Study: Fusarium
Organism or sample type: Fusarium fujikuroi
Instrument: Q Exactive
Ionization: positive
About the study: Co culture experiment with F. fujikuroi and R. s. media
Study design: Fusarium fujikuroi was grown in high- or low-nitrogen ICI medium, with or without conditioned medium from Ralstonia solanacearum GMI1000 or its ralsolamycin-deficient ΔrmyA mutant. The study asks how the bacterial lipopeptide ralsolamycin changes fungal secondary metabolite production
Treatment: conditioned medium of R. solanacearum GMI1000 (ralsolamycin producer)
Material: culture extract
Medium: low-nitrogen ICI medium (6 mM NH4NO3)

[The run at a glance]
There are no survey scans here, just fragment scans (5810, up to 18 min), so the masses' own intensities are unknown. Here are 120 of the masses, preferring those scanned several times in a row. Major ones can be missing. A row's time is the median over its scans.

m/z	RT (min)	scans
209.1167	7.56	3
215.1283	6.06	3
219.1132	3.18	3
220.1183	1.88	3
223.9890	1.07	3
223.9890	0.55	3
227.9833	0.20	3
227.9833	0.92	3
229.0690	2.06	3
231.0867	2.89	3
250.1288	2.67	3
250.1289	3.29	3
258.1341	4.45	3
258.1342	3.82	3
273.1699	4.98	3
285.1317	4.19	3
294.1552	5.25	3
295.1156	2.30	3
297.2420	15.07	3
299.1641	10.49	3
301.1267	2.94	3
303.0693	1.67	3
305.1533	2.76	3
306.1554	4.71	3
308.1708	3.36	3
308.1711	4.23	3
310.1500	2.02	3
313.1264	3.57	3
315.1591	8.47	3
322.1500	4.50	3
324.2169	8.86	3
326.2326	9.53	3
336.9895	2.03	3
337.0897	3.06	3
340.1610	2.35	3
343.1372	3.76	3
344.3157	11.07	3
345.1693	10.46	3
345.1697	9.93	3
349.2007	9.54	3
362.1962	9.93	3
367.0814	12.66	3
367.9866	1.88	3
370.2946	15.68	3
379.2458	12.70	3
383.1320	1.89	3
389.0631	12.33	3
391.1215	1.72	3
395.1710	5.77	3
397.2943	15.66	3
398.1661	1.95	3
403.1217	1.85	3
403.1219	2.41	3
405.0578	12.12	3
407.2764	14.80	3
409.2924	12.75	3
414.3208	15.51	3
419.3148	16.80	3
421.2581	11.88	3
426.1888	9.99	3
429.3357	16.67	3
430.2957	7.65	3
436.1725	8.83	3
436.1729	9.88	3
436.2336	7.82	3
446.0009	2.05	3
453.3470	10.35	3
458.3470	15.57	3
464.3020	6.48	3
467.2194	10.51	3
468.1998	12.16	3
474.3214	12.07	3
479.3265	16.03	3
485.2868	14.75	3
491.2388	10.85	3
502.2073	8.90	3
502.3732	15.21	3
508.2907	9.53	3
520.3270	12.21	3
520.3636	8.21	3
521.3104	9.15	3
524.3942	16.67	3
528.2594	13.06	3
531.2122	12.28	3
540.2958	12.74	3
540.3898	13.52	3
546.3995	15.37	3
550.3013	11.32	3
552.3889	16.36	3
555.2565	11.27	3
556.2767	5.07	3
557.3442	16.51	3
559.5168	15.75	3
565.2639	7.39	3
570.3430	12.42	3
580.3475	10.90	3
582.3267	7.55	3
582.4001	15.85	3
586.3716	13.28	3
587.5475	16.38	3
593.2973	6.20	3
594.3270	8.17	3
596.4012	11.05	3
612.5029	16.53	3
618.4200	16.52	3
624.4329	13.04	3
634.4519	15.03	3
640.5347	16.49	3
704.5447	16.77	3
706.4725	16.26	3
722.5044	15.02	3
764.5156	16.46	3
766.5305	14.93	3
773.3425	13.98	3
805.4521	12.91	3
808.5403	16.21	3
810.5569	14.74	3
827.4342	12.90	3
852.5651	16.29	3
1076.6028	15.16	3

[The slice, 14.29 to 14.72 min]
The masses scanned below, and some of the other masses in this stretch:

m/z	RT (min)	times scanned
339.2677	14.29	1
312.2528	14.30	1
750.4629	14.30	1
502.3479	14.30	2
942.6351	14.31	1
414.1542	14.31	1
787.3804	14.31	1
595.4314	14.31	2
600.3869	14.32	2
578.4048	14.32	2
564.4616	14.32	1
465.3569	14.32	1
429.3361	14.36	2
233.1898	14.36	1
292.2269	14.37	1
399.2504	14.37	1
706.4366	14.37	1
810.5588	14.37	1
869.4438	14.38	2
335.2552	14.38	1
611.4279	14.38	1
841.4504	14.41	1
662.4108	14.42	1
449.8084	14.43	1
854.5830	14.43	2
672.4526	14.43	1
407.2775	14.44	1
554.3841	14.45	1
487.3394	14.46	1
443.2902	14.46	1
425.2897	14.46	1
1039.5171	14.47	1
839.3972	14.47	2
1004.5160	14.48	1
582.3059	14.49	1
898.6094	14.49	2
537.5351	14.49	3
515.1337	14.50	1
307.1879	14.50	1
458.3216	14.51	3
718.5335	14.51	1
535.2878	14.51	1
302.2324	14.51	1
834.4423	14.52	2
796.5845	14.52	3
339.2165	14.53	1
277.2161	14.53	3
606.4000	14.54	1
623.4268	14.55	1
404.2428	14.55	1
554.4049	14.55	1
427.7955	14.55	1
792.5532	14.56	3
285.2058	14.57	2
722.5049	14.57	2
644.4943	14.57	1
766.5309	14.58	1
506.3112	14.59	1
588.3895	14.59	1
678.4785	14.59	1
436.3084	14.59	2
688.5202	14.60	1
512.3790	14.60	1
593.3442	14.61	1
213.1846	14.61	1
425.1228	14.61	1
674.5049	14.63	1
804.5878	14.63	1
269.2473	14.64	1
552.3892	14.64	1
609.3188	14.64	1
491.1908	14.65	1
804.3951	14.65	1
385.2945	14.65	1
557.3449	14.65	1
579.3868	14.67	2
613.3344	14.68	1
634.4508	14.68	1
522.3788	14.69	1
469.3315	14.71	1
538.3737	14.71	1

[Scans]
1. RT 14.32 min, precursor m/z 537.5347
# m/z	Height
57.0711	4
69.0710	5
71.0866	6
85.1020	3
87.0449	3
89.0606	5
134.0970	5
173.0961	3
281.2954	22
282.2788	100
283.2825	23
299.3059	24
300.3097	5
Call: [M+H]+ of C34H68N2O2; a weak lead is N-[2-(hexadecanoylamino)ethyl]hexadecanamide, CCCCCCCCCCCCCCCC(=O)NCCNC(=O)CCCCCCCCCCCCCCC or something close to it. Confidence 0.64.
Fragment ions:
69.0710 = C5H9+
71.0866 = C5H11+
134.0970 = C9H12N+
281.2954 = C18H37N2+
282.2788 = C18H36NO+
299.3059 = C18H39N2O+

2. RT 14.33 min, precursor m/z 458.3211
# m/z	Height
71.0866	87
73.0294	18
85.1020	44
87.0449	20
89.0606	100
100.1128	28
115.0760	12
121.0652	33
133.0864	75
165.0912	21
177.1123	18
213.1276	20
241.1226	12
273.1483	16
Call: Small ions: 133.0864 C6H13O3+, 115.0760 C6H11O2+, 100.1128 C6H14N+, 89.0606 C4H9O2+, 87.0449 C4H7O2+, 85.1020 C6H13+, 73.0294 C3H5O2+, 71.0866 C5H11+. Often a marker: 133.0864 (polyethylene glycol unit), 89.0606 (polyethylene glycol unit); isomers are possible. Formula candidates: C23H44N3O6+ 0.13.

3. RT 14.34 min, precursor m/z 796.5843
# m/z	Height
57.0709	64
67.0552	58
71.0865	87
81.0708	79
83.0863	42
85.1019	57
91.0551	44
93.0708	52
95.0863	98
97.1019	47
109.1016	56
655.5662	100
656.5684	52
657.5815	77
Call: Level 3: PE 40:4 | C45H82NO8P | [M+H]+.
Fragment ions:
57.0709 = C4H9+
67.0552 = C5H7+
71.0865 = C5H11+
81.0708 = C6H9+
83.0863 = C6H11+
85.1019 = C6H13+
91.0551 = C7H7+
93.0708 = C7H9+
95.0863 = C7H11+
97.1019 = C7H13+
109.1016 = C8H13+
655.5662 = C43H75O4+
657.5815 = C43H77O4+

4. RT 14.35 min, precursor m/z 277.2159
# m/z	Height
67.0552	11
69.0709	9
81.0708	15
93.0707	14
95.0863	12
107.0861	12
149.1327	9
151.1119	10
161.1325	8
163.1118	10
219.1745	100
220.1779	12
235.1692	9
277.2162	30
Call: Ion formula C18H29O2+; adduct and structure open. Confidence 1.00.
Fragment ions:
67.0552 = C5H7+
69.0709 = C5H9+
81.0708 = C6H9+
93.0707 = C7H9+
95.0863 = C7H11+
107.0861 = C8H11+
149.1327 = C11H17+
151.1119 = C10H15O+
161.1325 = C12H17+
163.1118 = C11H15O+
219.1745 = C15H23O+ loss of C3H6O
235.1692 = C15H23O2+ loss of C3H6
277.2162 = C18H29O2+ precursor

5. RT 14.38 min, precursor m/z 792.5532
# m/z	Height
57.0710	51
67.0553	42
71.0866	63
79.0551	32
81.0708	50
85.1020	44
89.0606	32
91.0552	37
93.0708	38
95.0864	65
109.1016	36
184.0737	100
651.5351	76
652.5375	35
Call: Ion formula C45H79NO8P+; adduct and structure open. Confidence 0.99.
Fragment ions:
57.0710 = C4H9+
67.0553 = C5H7+
71.0866 = C5H11+
79.0551 = C6H7+
81.0708 = C6H9+
85.1020 = C6H13+
91.0552 = C7H7+
93.0708 = C7H9+
95.0864 = C7H11+
109.1016 = C8H13+
184.0737 = C5H15NO4P+

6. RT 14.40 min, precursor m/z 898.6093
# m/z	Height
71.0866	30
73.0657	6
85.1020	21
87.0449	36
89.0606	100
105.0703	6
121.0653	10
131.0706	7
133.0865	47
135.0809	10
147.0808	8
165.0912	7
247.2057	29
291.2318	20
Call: [M+NH4]+ of C45H84O16; a weak lead is CCCCCCCCCc1ccc(OCCOCCOCCOCCOCCOCCOCCOCCOCCOCCOCCOCCOCCOCCOCCO)cc1 or something close to it. Confidence 0.52.
Structure candidates for C45H84O16 [M+NH4]+, most likely first:
CCCCCCCCCc1ccc(OCCOCCOCCOCCOCCOCCOCCOCCOCCOCCOCCOCCOCCOCCOCCO)cc1: 0.39
CCC(C)CCC(CC)c1ccc(OCCOCCOCCOCCOCCOCCOCCOCCOCCOCCOCCOCCOCCOCCOCCO)cc1: 0.04
something else: 0.57
Fragment ions:
71.0866 = C5H11+
73.0657 = C4H9O+
85.1020 = C6H13+
87.0449 = C4H7O2+
89.0606 = C4H9O2+
105.0703 = C8H9+
131.0706 = C6H11O3+
133.0865 = C6H13O3+
147.0808 = C10H11O+
165.0912 = C10H13O2+
247.2057 = C17H27O+
291.2318 = C19H31O2+

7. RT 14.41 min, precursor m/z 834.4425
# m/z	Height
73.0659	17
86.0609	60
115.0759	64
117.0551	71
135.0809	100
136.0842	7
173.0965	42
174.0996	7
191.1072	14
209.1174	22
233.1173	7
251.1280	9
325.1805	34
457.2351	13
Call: Small ions: 117.0551 C5H9O3+, 115.0759 C6H11O2+, 86.0609 C4H8NO+, 73.0659 C4H9O+.

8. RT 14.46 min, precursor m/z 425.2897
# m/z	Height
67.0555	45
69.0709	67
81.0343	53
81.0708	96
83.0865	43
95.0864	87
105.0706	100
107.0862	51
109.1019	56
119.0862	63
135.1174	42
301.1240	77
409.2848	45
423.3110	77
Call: Ion C24H41O6+, likely [M+H]+ of C24H40O6; structure open. Confidence 0.82.
Fragment ions:
69.0709 = C5H9+
81.0343 = C5H5O+
81.0708 = C6H9+
83.0865 = C6H11+
95.0864 = C7H11+
105.0706 = C8H9+
107.0862 = C8H11+
109.1019 = C8H13+
119.0862 = C9H11+
135.1174 = C10H15+

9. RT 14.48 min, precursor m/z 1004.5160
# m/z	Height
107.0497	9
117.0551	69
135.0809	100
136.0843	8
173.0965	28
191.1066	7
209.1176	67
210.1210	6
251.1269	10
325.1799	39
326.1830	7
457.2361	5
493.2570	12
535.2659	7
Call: Small ions: 117.0551 C5H9O3+, 107.0497 C7H7O+.

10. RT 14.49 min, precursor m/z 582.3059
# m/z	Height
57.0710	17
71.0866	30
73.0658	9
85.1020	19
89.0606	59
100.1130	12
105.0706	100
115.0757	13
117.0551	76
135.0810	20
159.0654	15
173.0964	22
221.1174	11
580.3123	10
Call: Formula candidates: C33H44NO8+ 0.60. Under C33H44NO8+: fragments: 221.1174 C13H17O3+, 173.0964 C12H13O+, 159.0654 C7H11O4+, 117.0551 C5H9O3+, 115.0757 C6H11O2+, 105.0706 C8H9+, 100.1130 C6H14N+, 85.1020 C6H13+, 73.0658 C4H9O+, 71.0866 C5H11+, 57.0710 C4H9+.

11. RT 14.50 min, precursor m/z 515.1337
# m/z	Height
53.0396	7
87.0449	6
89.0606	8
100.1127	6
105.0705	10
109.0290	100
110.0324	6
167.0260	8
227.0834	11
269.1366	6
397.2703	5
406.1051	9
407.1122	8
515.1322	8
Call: Small ions: 109.0290 C6H5O2+, 105.0705 C8H9+, 100.1127 C6H14N+, 89.0606 C4H9O2+, 87.0449 C4H7O2+, 53.0396 C4H5+. Formula candidates: C21H27N2O11S+ 0.12.

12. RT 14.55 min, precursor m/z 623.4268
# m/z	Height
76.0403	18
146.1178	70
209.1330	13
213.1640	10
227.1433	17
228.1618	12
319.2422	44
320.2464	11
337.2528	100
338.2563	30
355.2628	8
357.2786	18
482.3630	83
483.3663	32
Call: Ion formula probably C34H59N2O8+. Confidence 0.82.
Fragment ions:
76.0403 = C2H6NO2+
146.1178 = C7H16NO2+
209.1330 = C16H17+
213.1640 = C16H21+
227.1433 = C16H19O+
228.1618 = C15H20N2+•
319.2422 = C24H31+
337.2528 = C24H33O+
355.2628 = C24H35O2+
357.2786 = C24H37O2+
482.3630 = C31H48NO3+

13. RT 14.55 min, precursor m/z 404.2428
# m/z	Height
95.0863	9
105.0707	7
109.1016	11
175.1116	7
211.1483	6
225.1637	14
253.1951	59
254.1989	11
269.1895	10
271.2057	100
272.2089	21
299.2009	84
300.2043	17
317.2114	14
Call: Ion formula probably C23H34NO5+. Confidence 0.65.
Fragment ions:
95.0863 = C7H11+
105.0707 = C8H9+
109.1016 = C8H13+
175.1116 = C12H15O+
211.1483 = C16H19+
225.1637 = C17H21+
253.1951 = C19H25+
269.1895 = C19H25O+
271.2057 = C19H27O+
299.2009 = C20H27O2+
317.2114 = C20H29O3+ loss of C3H5NO2

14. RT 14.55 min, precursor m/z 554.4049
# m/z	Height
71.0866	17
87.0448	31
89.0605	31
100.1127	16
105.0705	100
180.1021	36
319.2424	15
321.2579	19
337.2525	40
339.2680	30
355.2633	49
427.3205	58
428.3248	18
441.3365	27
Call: Ion formula probably C31H56NO7+. Confidence 0.77.
Fragment ions:
71.0866 = C5H11+
87.0448 = C4H7O2+
105.0705 = C8H9+
180.1021 = C10H14NO2+
427.3205 = C28H43O3+
441.3365 = C29H45O3+

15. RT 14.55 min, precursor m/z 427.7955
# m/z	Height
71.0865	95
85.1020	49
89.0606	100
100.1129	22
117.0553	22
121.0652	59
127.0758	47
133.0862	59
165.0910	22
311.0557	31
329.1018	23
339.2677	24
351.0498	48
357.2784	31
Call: Small ions: 127.0758 C7H11O2+, 117.0553 C5H9O3+, 100.1129 C6H14N+, 89.0606 C4H9O2+, 85.1020 C6H13+, 71.0865 C5H11+. Often a marker: 89.0606 (polyethylene glycol unit); isomers are possible.

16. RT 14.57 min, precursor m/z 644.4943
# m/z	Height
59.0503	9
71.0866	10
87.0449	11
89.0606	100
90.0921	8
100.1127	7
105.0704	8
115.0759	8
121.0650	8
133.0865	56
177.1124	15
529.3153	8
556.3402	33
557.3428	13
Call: [M+NH4]+ of C32H66O11; a weak lead is CCCCCCCCCCCCOCCOCCOCCOCCOCCOCCOCCOCCOCCOCCO or something close to it. Confidence 0.59.
Fragment ions:
71.0866 = C5H11+
87.0449 = C4H7O2+
89.0606 = C4H9O2+
105.0704 = C8H9+
115.0759 = C6H11O2+
133.0865 = C6H13O3+
177.1124 = C8H17O4+

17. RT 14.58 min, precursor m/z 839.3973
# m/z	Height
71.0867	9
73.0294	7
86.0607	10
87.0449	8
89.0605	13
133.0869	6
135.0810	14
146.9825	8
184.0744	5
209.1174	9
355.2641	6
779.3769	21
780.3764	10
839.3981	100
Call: Losses from the precursor: C2H4O2 to 779.3769. Small ions: 133.0869 C6H13O3+, 89.0605 C4H9O2+, 87.0449 C4H7O2+, 86.0607 C4H8NO+, 73.0294 C3H5O2+. Often a marker: 133.0869 (polyethylene glycol unit), 89.0605 (polyethylene glycol unit); isomers are possible.

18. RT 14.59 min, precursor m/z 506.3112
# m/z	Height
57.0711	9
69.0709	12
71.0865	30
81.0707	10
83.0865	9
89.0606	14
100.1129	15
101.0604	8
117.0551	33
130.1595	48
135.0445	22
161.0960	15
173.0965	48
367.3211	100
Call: Formula candidates: C28H44NO7+ 0.76. Under C28H44NO7+: fragments: 173.0965 C12H13O+, 161.0960 C11H13O+, 135.0445 C8H7O2+, 130.1595 C8H20N+, 117.0551 C5H9O3+, 101.0604 C5H9O2+, 100.1129 C6H14N+, 83.0865 C6H11+, 81.0707 C6H9+, 71.0865 C5H11+, 69.0709 C5H9+.

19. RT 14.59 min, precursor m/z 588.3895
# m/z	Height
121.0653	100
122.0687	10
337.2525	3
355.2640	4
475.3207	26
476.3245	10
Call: Ion C34H54NO7+, likely [M+NH4]+ of C34H50O7; structure open. Confidence 0.73.
Structure candidates for C34H50O7 [M+NH4]+, most likely first:
COc1ccc(COC(=O)CCC(C)C2CCC3C4C(OC(C)=O)CC5CC(O)CCC5(C)C4CC(O)C23C)cc1 (in silico): 0.08
COc1ccc(COC(=O)CCC(C)C2CCC3C4C(O)CC5CC(OC(C)=O)CCC5(C)C4CC(O)C23C)cc1 (in silico): 0.04
something else: 0.88
Fragment ions:
355.2640 = C24H35O2+
475.3207 = C32H43O3+

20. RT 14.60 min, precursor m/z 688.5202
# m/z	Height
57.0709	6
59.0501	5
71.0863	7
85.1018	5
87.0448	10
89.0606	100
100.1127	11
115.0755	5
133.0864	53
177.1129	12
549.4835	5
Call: Ion C34H74NO12+, likely [M+NH4]+ of C34H70O12; structure open. Confidence 0.84. Likely class: Organooxygen compounds.
Structure candidates for C34H70O12 [M+NH4]+, most likely first:
CCCCCCCCCCCCOCCOCCOCCOCCOCCOCCOCCOCCOCCOCCOCCO: 0.36
CCCCCCCCCCC(C)OCCOCCOCCOCCOCCOCCOCCOCCOCCOCCOCCO (in silico): 0.04
something else: 0.60
Fragment ions:
57.0709 = C4H9+
59.0501 = C3H7O+
71.0863 = C5H11+
85.1018 = C6H13+
87.0448 = C4H7O2+
89.0606 = C4H9O2+
115.0755 = C6H11O2+
133.0864 = C6H13O3+
177.1129 = C8H17O4+

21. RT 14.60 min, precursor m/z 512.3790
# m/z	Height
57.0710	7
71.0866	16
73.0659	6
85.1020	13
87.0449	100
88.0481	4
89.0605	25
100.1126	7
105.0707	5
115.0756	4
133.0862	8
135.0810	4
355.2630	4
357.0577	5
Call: Formula candidates: C25H54NO9+ 0.51. Under C25H54NO9+: fragments: 133.0862 C6H13O3+, 115.0756 C6H11O2+, 105.0707 C8H9+, 89.0605 C4H9O2+, 87.0449 C4H7O2+, 85.1020 C6H13+, 73.0659 C4H9O+, 71.0866 C5H11+, 57.0710 C4H9+.

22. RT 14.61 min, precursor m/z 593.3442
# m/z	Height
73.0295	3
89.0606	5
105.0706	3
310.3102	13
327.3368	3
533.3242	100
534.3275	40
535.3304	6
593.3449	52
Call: Appears at about the same time as scan 19, and the two masses fit one molecule, C34H50O7, as [M+NH4]+ there and [M+Na]+ here. So this ion is probably C34H50NaO7+.
Fragment ions:
533.3242 = C32H46NaO5+ loss of C2H4O2
593.3449 = C34H50NaO7+ precursor

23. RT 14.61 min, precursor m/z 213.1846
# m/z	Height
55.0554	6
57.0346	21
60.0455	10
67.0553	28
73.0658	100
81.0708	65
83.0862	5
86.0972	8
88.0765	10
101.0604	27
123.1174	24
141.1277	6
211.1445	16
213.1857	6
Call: Ion C13H25O2+, likely [M+H]+ of C13H24O2; structure open. Confidence 0.73.
Structure candidates for C13H24O2 [M+H]+, most likely first:
4,8,10,10-tetramethyl-1,5-dioxaspiro[5.5]undecane, CC1CC(C)(C)CC2(C1)OCCC(C)O2: 0.15
CC1C=CCCC1C(C)OC(C)(C)CO: 0.03
something else: 0.82
Fragment ions:
55.0554 = C4H7+
57.0346 = C3H5O+
67.0553 = C5H7+
73.0658 = C4H9O+
81.0708 = C6H9+
83.0862 = C6H11+
101.0604 = C5H9O2+
123.1174 = C9H15+ loss of C4H10O2
141.1277 = C9H17O+ loss of C4H8O
213.1857 = C13H25O2+ precursor

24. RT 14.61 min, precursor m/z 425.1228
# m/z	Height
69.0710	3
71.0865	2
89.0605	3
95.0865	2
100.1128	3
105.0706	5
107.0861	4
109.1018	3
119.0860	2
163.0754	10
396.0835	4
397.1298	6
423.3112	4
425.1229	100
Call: Ion formula probably C23H21O8+. Confidence 0.80.
Fragment ions:
69.0710 = C5H9+
71.0865 = C5H11+
89.0605 = C4H9O2+
95.0865 = C7H11+
105.0706 = C8H9+
107.0861 = C8H11+
109.1018 = C8H13+
119.0860 = C9H11+
163.0754 = C10H11O2+
396.0835 = C21H16O8+•
397.1298 = C22H21O7+ loss of CO
425.1229 = C23H21O8+ precursor

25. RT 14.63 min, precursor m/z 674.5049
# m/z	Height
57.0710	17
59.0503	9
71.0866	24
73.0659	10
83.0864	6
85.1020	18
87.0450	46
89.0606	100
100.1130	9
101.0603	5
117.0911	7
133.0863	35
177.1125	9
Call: [M+NH4]+ of C33H68O12; a weak lead is CCCCCCCCCCCOCCOCCOCCOCCOCCOCCOCCOCCOCCOCCOCCO or something close to it. Confidence 0.64.
Fragment ions:
57.0710 = C4H9+
59.0503 = C3H7O+
71.0866 = C5H11+
73.0659 = C4H9O+
83.0864 = C6H11+
85.1020 = C6H13+
87.0450 = C4H7O2+
89.0606 = C4H9O2+
101.0603 = C5H9O2+
117.0911 = C6H13O2+
133.0863 = C6H13O3+
177.1125 = C8H17O4+

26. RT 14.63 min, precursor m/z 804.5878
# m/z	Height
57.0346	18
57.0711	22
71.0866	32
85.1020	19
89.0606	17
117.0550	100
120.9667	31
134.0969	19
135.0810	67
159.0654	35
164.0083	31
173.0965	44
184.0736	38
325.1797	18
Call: Ion formula probably C45H84NNaO7P+. Another ion of the same compound would help confirm this. Confidence 0.70.
Fragment ions:
57.0346 = C3H5O+
71.0866 = C5H11+
85.1020 = C6H13+
117.0550 = C5H9O3+
134.0969 = C9H12N+
159.0654 = C7H11O4+
164.0083 = C2H8NNaO4P+
173.0965 = C12H13O+

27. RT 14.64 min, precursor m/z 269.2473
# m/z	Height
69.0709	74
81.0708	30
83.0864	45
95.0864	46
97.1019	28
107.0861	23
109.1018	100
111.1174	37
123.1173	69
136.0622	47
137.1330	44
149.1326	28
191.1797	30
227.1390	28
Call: Small ions: 137.1330 C10H17+, 123.1173 C9H15+, 111.1174 C8H15+, 109.1018 C8H13+, 97.1019 C7H13+, 95.0864 C7H11+, 83.0864 C6H11+, 81.0708 C6H9+, 69.0709 C5H9+.

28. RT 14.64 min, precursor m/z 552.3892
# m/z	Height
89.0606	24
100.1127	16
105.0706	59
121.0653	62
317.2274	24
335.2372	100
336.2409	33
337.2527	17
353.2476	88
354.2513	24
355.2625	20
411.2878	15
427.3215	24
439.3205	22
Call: Ion formula probably C31H54NO7+. Another ion of the same compound would help confirm this.

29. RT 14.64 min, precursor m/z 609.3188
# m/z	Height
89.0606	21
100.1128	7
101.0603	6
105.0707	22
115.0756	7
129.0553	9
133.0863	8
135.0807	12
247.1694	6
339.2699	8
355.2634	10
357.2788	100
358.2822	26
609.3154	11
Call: Comes out with scan 19, and together they fit one molecule, C34H50O7, as [M+NH4]+ there and [M+K]+ here. The ion is then C34H50KO7+.
Fragment ions:
101.0603 = C5H9O2+
105.0707 = C8H9+
115.0756 = C6H11O2+
129.0553 = C6H9O3+
247.1694 = C16H23O2+
339.2699 = C24H35O+
357.2788 = C24H37O2+
609.3154 = C34H50KO7+ precursor

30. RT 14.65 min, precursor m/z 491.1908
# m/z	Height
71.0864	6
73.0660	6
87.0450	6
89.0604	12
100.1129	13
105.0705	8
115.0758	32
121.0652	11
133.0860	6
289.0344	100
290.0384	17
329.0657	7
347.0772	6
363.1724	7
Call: Ion formula probably C25H31O10+. Confidence 0.64.
Fragment ions:
71.0864 = C5H11+
73.0660 = C4H9O+
87.0450 = C4H7O2+
89.0604 = C4H9O2+
105.0705 = C8H9+
115.0758 = C6H11O2+
133.0860 = C6H13O3+
289.0344 = C14H9O7+
329.0657 = C17H13O7+
347.0772 = C17H15O8+

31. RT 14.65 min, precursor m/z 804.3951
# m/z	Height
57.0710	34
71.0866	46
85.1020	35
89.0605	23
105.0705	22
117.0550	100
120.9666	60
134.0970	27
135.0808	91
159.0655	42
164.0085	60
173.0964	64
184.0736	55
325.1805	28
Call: Small ions: 134.0970 C9H12N+, 117.0550 C5H9O3+, 105.0705 C8H9+, 89.0605 C4H9O2+, 85.1020 C6H13+, 71.0866 C5H11+. Often a marker: 89.0605 (polyethylene glycol unit); isomers are possible.

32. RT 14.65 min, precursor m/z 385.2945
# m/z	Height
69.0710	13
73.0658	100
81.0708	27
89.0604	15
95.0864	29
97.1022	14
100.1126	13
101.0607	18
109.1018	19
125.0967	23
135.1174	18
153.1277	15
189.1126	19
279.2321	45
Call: Ion formula probably C22H41O5+. Confidence 0.62.
Fragment ions:
69.0710 = C5H9+
73.0658 = C4H9O+
81.0708 = C6H9+
95.0864 = C7H11+
97.1022 = C7H13+
101.0607 = C5H9O2+
109.1018 = C8H13+
125.0967 = C8H13O+
135.1174 = C10H15+
153.1277 = C10H17O+
189.1126 = C9H17O4+
279.2321 = C18H31O2+

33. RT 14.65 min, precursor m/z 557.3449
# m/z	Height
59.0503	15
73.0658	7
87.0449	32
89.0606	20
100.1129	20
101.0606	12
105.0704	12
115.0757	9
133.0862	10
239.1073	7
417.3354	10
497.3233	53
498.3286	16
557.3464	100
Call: Ion C31H50NaO7+, likely [M+Na]+ of C31H50O7; structure open. Confidence 0.78.
Fragment ions:
59.0503 = C3H7O+
73.0658 = C4H9O+
87.0449 = C4H7O2+
101.0606 = C5H9O2+
105.0704 = C8H9+
115.0757 = C6H11O2+
239.1073 = C16H15O2+
497.3233 = C29H46NaO5+ loss of C2H4O2
557.3464 = C31H50NaO7+ precursor

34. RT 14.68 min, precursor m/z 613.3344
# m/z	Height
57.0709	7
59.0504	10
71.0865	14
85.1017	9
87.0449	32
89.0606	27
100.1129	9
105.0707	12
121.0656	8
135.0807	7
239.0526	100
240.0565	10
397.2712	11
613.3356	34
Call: Ion C33H50NaO9+, likely [M+Na]+ of C33H50O9; structure open. Confidence 0.77.
Fragment ions:
57.0709 = C4H9+
71.0865 = C5H11+
85.1017 = C6H13+
87.0449 = C4H7O2+
105.0707 = C8H9+
239.0526 = C9H12NaO6+
397.2712 = C24H38NaO3+
613.3356 = C33H50NaO9+ precursor

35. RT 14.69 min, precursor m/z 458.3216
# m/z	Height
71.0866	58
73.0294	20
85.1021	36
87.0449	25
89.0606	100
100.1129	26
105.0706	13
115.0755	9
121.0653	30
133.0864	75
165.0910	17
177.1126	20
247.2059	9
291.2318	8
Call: Small ions: 133.0864 C6H13O3+, 105.0706 C8H9+, 100.1129 C6H14N+, 89.0606 C4H9O2+, 87.0449 C4H7O2+, 85.1021 C6H13+, 73.0294 C3H5O2+, 71.0866 C5H11+. Often a marker: 133.0864 (polyethylene glycol unit), 89.0606 (polyethylene glycol unit); isomers are possible. Formula candidates: C23H44N3O6+ 0.27.

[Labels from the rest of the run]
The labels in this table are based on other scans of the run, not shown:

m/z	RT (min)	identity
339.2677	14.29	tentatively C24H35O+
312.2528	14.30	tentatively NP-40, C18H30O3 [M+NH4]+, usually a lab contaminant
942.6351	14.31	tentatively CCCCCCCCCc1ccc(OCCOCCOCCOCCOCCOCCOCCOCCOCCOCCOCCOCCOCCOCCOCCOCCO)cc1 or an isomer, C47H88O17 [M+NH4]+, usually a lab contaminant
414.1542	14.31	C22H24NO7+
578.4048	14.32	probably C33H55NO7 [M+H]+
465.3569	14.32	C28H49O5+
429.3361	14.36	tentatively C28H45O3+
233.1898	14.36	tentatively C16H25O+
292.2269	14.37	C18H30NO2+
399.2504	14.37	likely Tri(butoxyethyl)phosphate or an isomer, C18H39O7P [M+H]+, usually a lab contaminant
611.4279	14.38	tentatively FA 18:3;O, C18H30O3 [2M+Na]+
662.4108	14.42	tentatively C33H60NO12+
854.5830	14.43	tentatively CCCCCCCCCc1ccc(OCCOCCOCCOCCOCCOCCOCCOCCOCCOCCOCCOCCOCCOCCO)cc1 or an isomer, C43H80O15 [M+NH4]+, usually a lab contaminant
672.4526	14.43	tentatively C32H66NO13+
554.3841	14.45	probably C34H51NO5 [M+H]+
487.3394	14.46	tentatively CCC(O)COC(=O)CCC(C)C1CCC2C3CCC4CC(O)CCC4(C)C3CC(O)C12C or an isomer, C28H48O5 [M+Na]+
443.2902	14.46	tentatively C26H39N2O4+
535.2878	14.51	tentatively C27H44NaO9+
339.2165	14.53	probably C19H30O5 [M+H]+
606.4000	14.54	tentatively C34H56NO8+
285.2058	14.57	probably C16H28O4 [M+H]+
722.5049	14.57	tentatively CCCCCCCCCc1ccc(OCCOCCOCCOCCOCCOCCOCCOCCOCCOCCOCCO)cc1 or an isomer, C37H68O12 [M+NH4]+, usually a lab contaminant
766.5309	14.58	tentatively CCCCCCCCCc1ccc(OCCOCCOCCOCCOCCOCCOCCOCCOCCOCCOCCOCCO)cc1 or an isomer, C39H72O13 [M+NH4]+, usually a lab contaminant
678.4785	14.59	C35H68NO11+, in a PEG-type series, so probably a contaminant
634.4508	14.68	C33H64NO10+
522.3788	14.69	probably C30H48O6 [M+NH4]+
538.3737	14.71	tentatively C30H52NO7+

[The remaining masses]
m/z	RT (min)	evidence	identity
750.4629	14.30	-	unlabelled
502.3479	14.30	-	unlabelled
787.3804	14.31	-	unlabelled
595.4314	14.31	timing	probably [M+NH4]+ of the molecule that gives 578.4048 (C33H55NO7)
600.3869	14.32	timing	probably [M+Na]+ of the molecule that gives 578.4048 (C33H55NO7)
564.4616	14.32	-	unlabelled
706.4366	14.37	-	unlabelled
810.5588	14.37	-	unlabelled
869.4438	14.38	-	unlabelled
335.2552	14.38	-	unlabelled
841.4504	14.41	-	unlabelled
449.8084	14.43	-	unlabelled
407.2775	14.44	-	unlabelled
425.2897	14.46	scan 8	probably C24H40O6 [M+H]+
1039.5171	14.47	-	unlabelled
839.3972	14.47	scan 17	unlabelled
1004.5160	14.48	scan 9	unlabelled
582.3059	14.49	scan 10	unlabelled
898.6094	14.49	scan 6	tentatively CCCCCCCCCc1ccc(OCCOCCOCCOCCOCCOCCOCCOCCOCCOCCOCCOCCOCCOCCOCCO)cc1 or an isomer, C45H84O16 [M+NH4]+, usually a lab contaminant
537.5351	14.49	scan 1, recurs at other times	tentatively N-[2-(hexadecanoylamino)ethyl]hexadecanamide or an isomer, C34H68N2O2 [M+H]+, usually a lab contaminant (perhaps background, or a peak's tail)
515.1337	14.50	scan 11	unlabelled
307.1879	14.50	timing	probably [M+Na]+ of the molecule that gives 285.2058 (C16H28O4)
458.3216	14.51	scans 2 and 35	unlabelled
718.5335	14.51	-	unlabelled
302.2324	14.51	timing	probably [M+NH4]+ of the molecule that gives 285.2058 (C16H28O4)
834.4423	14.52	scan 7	unlabelled
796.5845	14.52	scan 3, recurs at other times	PE 40:4, C45H82NO8P [M+H]+ (perhaps background, or a peak's tail)
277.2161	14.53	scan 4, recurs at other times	C18H29O2+ (perhaps background, or a peak's tail)
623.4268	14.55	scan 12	tentatively C34H59N2O8+
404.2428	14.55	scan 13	tentatively C23H34NO5+
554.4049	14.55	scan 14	tentatively C31H56NO7+
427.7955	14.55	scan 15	unlabelled
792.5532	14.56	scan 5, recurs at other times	C45H79NO8P+ (perhaps background, or a peak's tail)
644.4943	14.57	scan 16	tentatively CCCCCCCCCCCCOCCOCCOCCOCCOCCOCCOCCOCCOCCOCCO or an isomer, C32H66O11 [M+NH4]+, usually a lab contaminant
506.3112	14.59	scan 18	unlabelled
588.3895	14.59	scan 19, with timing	probably [M+NH4]+ of the molecule that gives 593.3442 (C34H50O7)
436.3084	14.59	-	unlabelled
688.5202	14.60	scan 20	probably C34H70O12 [M+NH4]+
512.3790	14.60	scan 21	unlabelled
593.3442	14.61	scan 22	probably C34H50O7 [M+Na]+
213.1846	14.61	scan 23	probably C13H24O2 [M+H]+
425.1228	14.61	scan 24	tentatively C23H21O8+
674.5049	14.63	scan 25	tentatively CCCCCCCCCCCOCCOCCOCCOCCOCCOCCOCCOCCOCCOCCOCCO or an isomer, C33H68O12 [M+NH4]+, usually a lab contaminant
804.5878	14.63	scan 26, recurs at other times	tentatively C45H84NNaO7P+ (perhaps background, or a peak's tail)
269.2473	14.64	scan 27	unlabelled
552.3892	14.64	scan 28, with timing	probably [M+NH4]+ of the molecule that gives 557.3449 (C31H50O7)
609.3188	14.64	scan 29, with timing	probably [M+K]+ of the molecule that gives 593.3442 (C34H50O7)
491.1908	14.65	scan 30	tentatively C25H31O10+
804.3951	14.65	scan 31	unlabelled
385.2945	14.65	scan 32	tentatively C22H41O5+
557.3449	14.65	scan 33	probably C31H50O7 [M+Na]+
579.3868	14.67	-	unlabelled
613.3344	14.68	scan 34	probably C33H50O9 [M+Na]+
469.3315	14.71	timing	probably [M+H-2H2O]+ of the molecule that gives 522.3788 (C30H48O6)

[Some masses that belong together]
- At 14.32 min, 3 masses probably come from one molecule, C33H55NO7: 578.4048 [M+H]+, 600.3869 [M+Na]+ and 595.4314 [M+NH4]+.
- At 14.57 min, 3 masses probably come from one molecule, C16H28O4: 285.2058 [M+H]+, 307.1879 [M+Na]+ and 302.2324 [M+NH4]+.
- At 14.61 min, 3 masses probably come from one molecule, C34H50O7: 593.3442 [M+Na]+, 588.3895 [M+NH4]+ and 609.3188 [M+K]+.
- At 14.65 min, 2 masses probably come from one molecule, C31H50O7: 557.3449 [M+Na]+ and 552.3892 [M+NH4]+.
- At 14.69 min, 2 masses probably come from one molecule, C30H48O6: 522.3788 [M+NH4]+ and 469.3315 [M+H-2H2O]+.